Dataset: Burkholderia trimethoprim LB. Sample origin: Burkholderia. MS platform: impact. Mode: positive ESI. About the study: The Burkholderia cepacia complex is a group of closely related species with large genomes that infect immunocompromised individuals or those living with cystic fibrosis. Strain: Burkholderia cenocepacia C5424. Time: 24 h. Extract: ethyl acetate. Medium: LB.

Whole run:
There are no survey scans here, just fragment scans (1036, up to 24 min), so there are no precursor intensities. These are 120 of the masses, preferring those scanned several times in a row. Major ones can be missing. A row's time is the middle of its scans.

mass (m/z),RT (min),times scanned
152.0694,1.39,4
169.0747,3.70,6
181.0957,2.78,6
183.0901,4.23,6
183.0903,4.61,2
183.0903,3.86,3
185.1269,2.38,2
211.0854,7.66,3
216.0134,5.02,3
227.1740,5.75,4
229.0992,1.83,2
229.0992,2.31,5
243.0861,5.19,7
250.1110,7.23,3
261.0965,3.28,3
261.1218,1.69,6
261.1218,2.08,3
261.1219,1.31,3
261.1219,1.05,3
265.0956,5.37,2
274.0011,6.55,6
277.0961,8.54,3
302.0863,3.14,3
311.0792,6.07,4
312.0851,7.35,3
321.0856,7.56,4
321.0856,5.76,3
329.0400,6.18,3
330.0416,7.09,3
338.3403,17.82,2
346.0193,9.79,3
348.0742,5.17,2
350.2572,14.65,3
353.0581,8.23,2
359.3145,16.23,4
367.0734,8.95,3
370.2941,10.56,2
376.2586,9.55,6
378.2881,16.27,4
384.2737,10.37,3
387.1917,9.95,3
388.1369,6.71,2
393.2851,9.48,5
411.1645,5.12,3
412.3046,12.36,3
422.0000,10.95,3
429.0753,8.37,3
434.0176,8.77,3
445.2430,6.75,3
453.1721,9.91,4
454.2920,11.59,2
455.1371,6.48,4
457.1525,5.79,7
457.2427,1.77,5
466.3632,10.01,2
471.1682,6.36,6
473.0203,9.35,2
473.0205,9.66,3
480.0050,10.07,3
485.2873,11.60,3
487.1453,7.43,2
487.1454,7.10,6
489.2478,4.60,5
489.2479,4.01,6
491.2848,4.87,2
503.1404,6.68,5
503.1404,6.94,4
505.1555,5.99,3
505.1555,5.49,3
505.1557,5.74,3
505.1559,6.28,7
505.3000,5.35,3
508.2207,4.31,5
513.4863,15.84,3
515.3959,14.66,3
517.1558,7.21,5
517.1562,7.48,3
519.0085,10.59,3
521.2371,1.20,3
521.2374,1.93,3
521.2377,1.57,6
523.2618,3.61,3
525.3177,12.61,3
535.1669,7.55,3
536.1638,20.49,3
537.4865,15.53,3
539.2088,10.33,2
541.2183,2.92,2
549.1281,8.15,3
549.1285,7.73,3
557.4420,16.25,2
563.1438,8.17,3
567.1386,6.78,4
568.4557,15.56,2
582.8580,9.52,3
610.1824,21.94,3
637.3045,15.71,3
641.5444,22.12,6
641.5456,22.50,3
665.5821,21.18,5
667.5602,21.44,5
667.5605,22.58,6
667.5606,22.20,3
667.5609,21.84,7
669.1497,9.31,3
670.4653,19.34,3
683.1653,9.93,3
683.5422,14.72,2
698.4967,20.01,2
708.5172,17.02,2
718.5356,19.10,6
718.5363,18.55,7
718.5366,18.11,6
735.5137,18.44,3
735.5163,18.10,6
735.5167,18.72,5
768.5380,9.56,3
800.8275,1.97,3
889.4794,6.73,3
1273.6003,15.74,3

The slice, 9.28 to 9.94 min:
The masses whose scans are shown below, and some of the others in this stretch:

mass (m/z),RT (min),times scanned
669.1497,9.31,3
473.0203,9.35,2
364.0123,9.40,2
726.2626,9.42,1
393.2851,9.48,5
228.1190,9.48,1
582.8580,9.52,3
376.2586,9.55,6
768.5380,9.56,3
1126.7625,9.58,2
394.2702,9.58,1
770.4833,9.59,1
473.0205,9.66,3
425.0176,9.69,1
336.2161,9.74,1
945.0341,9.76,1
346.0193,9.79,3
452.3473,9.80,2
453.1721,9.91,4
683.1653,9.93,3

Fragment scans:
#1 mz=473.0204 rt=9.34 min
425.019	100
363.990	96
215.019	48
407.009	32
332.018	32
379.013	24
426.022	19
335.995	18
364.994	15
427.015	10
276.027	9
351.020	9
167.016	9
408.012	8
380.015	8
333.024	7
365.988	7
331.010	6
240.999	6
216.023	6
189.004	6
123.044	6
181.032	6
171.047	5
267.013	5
Likely iron adduct ion: FeC14H20NO12Na+. Confidence 0.61.

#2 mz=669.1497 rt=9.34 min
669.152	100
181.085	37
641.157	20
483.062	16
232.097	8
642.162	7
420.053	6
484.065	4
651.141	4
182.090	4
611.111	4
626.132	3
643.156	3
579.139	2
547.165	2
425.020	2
Neutral losses: H2O to 651.141, CO to 641.157. Candidate ion formulas, none certain: C31H29N2O15+, score 0.15.

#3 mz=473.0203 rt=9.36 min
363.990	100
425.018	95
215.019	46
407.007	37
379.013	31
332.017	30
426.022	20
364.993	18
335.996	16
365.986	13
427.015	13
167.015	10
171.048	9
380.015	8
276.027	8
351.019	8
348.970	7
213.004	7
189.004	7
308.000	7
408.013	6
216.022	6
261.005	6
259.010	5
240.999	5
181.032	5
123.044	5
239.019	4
Likely iron adduct ion: FeC14H20NO12Na+. Confidence 0.61.

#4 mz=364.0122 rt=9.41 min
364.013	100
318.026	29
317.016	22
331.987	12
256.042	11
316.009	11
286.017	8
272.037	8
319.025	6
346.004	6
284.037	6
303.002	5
Neutral losses: CH4O to 331.987, CH4S to 316.009. Candidate ion formulas, none certain: C12H14NO8S2+, score 0.36; C15H10NO8S+, score 0.09.

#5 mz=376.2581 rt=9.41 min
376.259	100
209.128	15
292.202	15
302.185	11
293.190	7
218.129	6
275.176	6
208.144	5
[M+H]+ of C21H33N3O3; best candidate, uncertain: CC(C)(C)C(=O)Nc1cc(NC(=O)C(C)(C)C)cc(NC(=O)C(C)(C)C)c1. Confidence 0.70. Likely class: Benzene and substituted derivatives.
Candidates for C21H33N3O3 [M+H]+, with the chance of each:
  CC(C)(C)C(=O)Nc1cc(NC(=O)C(C)(C)C)cc(NC(=O)C(C)(C)C)c1 (0.70)
  not listed (0.30)
Assigned peaks:
  376.259: C21H34N3O3+ precursor
  302.185: C17H24N3O2+ loss of C4H10O
  292.202: C16H26N3O2+ loss of C5H8O
  275.176: C16H23N2O2+
  209.128: C11H17N2O2+
  208.144: C11H18N3O+

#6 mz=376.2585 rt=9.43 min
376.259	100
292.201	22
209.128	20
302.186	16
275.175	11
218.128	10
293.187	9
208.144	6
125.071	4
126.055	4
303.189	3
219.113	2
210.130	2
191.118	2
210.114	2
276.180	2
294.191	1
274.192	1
Likely CC(C)(C)C(=O)Nc1cc(NC(=O)C(C)(C)C)cc(NC(=O)C(C)(C)C)c1 (C21H33N3O3, [M+H]+). Confidence 0.71. Likely class: Benzene and substituted derivatives.
Candidates for C21H33N3O3 [M+H]+, with the chance of each:
  CC(C)(C)C(=O)Nc1cc(NC(=O)C(C)(C)C)cc(NC(=O)C(C)(C)C)c1 (0.71)
  not listed (0.29)
Assigned peaks:
  376.259: C21H34N3O3+ precursor
  302.186: C17H24N3O2+ loss of C4H10O
  292.201: C16H26N3O2+ loss of C5H8O
  275.175: C16H23N2O2+
  219.113: C12H15N2O2+
  218.128: C12H16N3O+
  209.128: C11H17N2O2+
  208.144: C11H18N3O+
  191.118: C11H15N2O+
  126.055: C6H8NO2+
  125.071: C6H9N2O+

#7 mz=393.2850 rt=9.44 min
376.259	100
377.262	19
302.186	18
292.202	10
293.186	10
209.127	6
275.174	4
Comes out with scan 6, and the two masses fit one molecule, C21H33N3O3, as [M+H]+ there and [M+NH4]+ here. [M+NH4]+ of C21H33N3O3; best candidate, uncertain: CC(C)(C)C(=O)Nc1cc(NC(=O)C(C)(C)C)cc(NC(=O)C(C)(C)C)c1. Confidence 0.51. Likely class: Benzene and substituted derivatives.
Candidates for C21H33N3O3 [M+NH4]+, with the chance of each:
  CC(C)(C)C(=O)Nc1cc(NC(=O)C(C)(C)C)cc(NC(=O)C(C)(C)C)c1 (0.51)
  N-[3,5-bis(2-methylbutanoylamino)phenyl]-2-methylbutanamide, CCC(C)C(=O)Nc1cc(NC(=O)C(C)CC)cc(NC(=O)C(C)CC)c1 (0.05)
  not listed (0.44)
Assigned peaks:
  376.259: C21H34N3O3+ loss of NH3
  293.186: C16H25N2O3+
  275.174: C16H23N2O2+
  209.127: C11H17N2O2+

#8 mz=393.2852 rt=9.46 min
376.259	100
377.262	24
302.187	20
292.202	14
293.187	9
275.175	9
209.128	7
Appears at about the same time as scan 6, and together they fit one molecule, C21H33N3O3, as [M+H]+ there and [M+NH4]+ here. [M+NH4]+ of C21H33N3O3; best candidate, uncertain: CC(C)(C)C(=O)Nc1cc(NC(=O)C(C)(C)C)cc(NC(=O)C(C)(C)C)c1. Confidence 0.51. Likely class: Benzene and substituted derivatives.
Candidates for C21H33N3O3 [M+NH4]+, with the chance of each:
  CC(C)(C)C(=O)Nc1cc(NC(=O)C(C)(C)C)cc(NC(=O)C(C)(C)C)c1 (0.51)
  N-[3,5-bis(2-methylbutanoylamino)phenyl]-2-methylbutanamide, CCC(C)C(=O)Nc1cc(NC(=O)C(C)CC)cc(NC(=O)C(C)CC)c1 (0.05)
  not listed (0.44)
Assigned peaks:
  376.259: C21H34N3O3+ loss of NH3
  292.202: C16H26N3O2+
  275.175: C16H23N2O2+
  209.128: C11H17N2O2+

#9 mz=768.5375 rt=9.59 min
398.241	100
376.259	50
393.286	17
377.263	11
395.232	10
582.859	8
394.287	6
Elutes with scan 6, and together they fit one molecule, C21H33N3O3, as [M+H]+ there and [2M+NH4]+ here. [2M+NH4]+ of C21H33N3O3; best candidate, uncertain: CC(C)(C)C(=O)Nc1cc(NC(=O)C(C)(C)C)cc(NC(=O)C(C)(C)C)c1. This ion alone may not settle the call. Confidence 0.55.

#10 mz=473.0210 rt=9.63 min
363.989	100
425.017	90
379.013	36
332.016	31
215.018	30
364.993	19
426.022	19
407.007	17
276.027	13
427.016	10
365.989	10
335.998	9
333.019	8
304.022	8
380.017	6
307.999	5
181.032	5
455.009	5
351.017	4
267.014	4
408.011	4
Likely iron adduct ion: FeC14H20NO12Na+. Confidence 0.61.

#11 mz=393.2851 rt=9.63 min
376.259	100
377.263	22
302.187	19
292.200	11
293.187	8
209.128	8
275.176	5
This mass peaks at the same time as that of scan 6, and together they fit one molecule, C21H33N3O3, as [M+H]+ there and [M+NH4]+ here. [M+NH4]+ of C21H33N3O3; best candidate, uncertain: CC(C)(C)C(=O)Nc1cc(NC(=O)C(C)(C)C)cc(NC(=O)C(C)(C)C)c1. Confidence 0.51. Likely class: Benzene and substituted derivatives.
Candidates for C21H33N3O3 [M+NH4]+, with the chance of each:
  CC(C)(C)C(=O)Nc1cc(NC(=O)C(C)(C)C)cc(NC(=O)C(C)(C)C)c1 (0.51)
  N-[3,5-bis(2-methylbutanoylamino)phenyl]-2-methylbutanamide, CCC(C)C(=O)Nc1cc(NC(=O)C(C)CC)cc(NC(=O)C(C)CC)c1 (0.05)
  not listed (0.44)
Assigned peaks:
  376.259: C21H34N3O3+ loss of NH3
  293.187: C16H25N2O3+
  292.200: C16H26N3O2+
  275.176: C16H23N2O2+
  209.128: C11H17N2O2+

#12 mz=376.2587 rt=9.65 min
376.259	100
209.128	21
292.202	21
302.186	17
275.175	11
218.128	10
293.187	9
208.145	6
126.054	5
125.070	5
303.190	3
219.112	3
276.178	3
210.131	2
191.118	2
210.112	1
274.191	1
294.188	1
Likely CC(C)(C)C(=O)Nc1cc(NC(=O)C(C)(C)C)cc(NC(=O)C(C)(C)C)c1 (C21H33N3O3, [M+H]+). Confidence 0.71. Likely class: Benzene and substituted derivatives.
Candidates for C21H33N3O3 [M+H]+, with the chance of each:
  CC(C)(C)C(=O)Nc1cc(NC(=O)C(C)(C)C)cc(NC(=O)C(C)(C)C)c1 (0.71)
  not listed (0.29)
Assigned peaks:
  376.259: C21H34N3O3+ precursor
  302.186: C17H24N3O2+ loss of C4H10O
  292.202: C16H26N3O2+ loss of C5H8O
  275.175: C16H23N2O2+
  274.191: C16H24N3O+
  219.112: C12H15N2O2+
  218.128: C12H16N3O+
  210.112: C11H16NO3+
  209.128: C11H17N2O2+
  191.118: C11H15N2O+
  126.054: C6H8NO2+
  125.070: C6H9N2O+

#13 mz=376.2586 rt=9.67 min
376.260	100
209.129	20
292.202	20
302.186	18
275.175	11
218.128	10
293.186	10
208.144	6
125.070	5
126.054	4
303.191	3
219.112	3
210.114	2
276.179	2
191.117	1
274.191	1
Likely CC(C)(C)C(=O)Nc1cc(NC(=O)C(C)(C)C)cc(NC(=O)C(C)(C)C)c1 (C21H33N3O3, [M+H]+). Confidence 0.71. Likely class: Benzene and substituted derivatives.
Candidates for C21H33N3O3 [M+H]+, with the chance of each:
  CC(C)(C)C(=O)Nc1cc(NC(=O)C(C)(C)C)cc(NC(=O)C(C)(C)C)c1 (0.71)
  not listed (0.29)
Assigned peaks:
  376.260: C21H34N3O3+ precursor
  302.186: C17H24N3O2+ loss of C4H10O
  292.202: C16H26N3O2+ loss of C5H8O
  275.175: C16H23N2O2+
  274.191: C16H24N3O+
  219.112: C12H15N2O2+
  218.128: C12H16N3O+
  209.129: C11H17N2O2+
  208.144: C11H18N3O+
  191.117: C11H15N2O+
  126.054: C6H8NO2+
  125.070: C6H9N2O+

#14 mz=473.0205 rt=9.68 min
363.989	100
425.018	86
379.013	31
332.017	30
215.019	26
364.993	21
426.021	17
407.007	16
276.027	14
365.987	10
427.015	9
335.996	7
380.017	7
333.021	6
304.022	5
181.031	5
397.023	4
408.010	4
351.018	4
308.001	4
Likely iron adduct ion: FeC14H20NO12Na+. Confidence 0.61.

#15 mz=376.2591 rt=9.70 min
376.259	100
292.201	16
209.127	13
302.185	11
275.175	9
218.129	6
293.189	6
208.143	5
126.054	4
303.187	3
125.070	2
Likely CC(C)(C)C(=O)Nc1cc(NC(=O)C(C)(C)C)cc(NC(=O)C(C)(C)C)c1 (C21H33N3O3, [M+H]+). Confidence 0.71. Likely class: Benzene and substituted derivatives.
Candidates for C21H33N3O3 [M+H]+, with the chance of each:
  CC(C)(C)C(=O)Nc1cc(NC(=O)C(C)(C)C)cc(NC(=O)C(C)(C)C)c1 (0.71)
  not listed (0.29)
Assigned peaks:
  376.259: C21H34N3O3+ precursor
  302.185: C17H24N3O2+ loss of C4H10O
  292.201: C16H26N3O2+ loss of C5H8O
  275.175: C16H23N2O2+
  218.129: C12H16N3O+
  209.127: C11H17N2O2+
  208.143: C11H18N3O+
  126.054: C6H8NO2+
  125.070: C6H9N2O+

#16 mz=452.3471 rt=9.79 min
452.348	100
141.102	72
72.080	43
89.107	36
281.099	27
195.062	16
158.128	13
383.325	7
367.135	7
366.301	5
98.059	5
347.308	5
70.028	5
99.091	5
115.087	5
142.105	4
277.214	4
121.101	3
By mass alone: 115.087 C5H11N2O+, 99.091 C5H11N2+, 89.107 C4H13N2+, 72.080 C4H10N+, 70.028 C3H4NO+. Candidate ion formulas, none certain: C25H46N3O4+, score 0.29.

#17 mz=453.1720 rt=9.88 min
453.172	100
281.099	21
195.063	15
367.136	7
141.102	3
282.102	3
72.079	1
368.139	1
[M+Na]+ of C20H30O10; best candidate, uncertain: CC1CC(=O)OC(C)CC(=O)OC(C)CC(=O)OC(C)CC(=O)OC(C)CC(=O)O1. Confidence 0.51. Likely class: Carboxylic acids and derivatives.
Candidates for C20H30O10 [M+Na]+, with the chance of each:
  CC1CC(=O)OC(C)CC(=O)OC(C)CC(=O)OC(C)CC(=O)OC(C)CC(=O)O1 (0.51)
  CCC1OC(=O)C(CC)OC(=O)C(CC)OC(=O)C(CC)OC(=O)C(CC)OC1=O (0.04)
  not listed (0.45)
Assigned peaks:
  453.172: C20H30NaO10+ precursor
  195.063: C8H12NaO4+

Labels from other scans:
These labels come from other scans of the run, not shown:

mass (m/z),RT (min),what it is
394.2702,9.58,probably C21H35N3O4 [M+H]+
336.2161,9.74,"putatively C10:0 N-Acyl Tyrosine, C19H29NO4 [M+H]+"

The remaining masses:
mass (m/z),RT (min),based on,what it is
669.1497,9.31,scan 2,unlabelled
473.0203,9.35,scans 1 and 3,probably an iron adduct ion
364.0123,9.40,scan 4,unlabelled
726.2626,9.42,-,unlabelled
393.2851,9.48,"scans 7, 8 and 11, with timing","probably [M+NH4]+ of the molecule that gives 376.2586 (C21H33N3O3), usually a lab contaminant"
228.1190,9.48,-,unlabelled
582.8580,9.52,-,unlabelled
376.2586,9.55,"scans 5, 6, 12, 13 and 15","likely CC(C)(C)C(=O)Nc1cc(NC(=O)C(C)(C)C)cc(NC(=O)C(C)(C)C)c1, C21H33N3O3 [M+H]+, usually a lab contaminant"
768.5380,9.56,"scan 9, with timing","probably [2M+NH4]+ of the molecule that gives 376.2586 (C21H33N3O3), usually a lab contaminant"
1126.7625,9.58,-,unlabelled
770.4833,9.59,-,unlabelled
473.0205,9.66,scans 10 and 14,probably an iron adduct ion
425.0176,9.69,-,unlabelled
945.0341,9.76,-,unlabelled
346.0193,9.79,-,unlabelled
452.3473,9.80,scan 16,unlabelled
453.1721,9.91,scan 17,"tentatively CC1CC(=O)OC(C)CC(=O)OC(C)CC(=O)OC(C)CC(=O)OC(C)CC(=O)O1, C20H30O10 [M+Na]+, usually a lab contaminant"
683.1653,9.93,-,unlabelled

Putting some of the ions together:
- At 9.55 min, 3 masses probably come from one molecule, likely CC(C)(C)C(=O)Nc1cc(NC(=O)C(C)(C)C)cc(NC(=O)C(C)(C)C)c1 (C21H33N3O3), usually a lab contaminant: 376.2586 [M+H]+, 393.2851 [M+NH4]+ and 768.5380 [2M+NH4]+.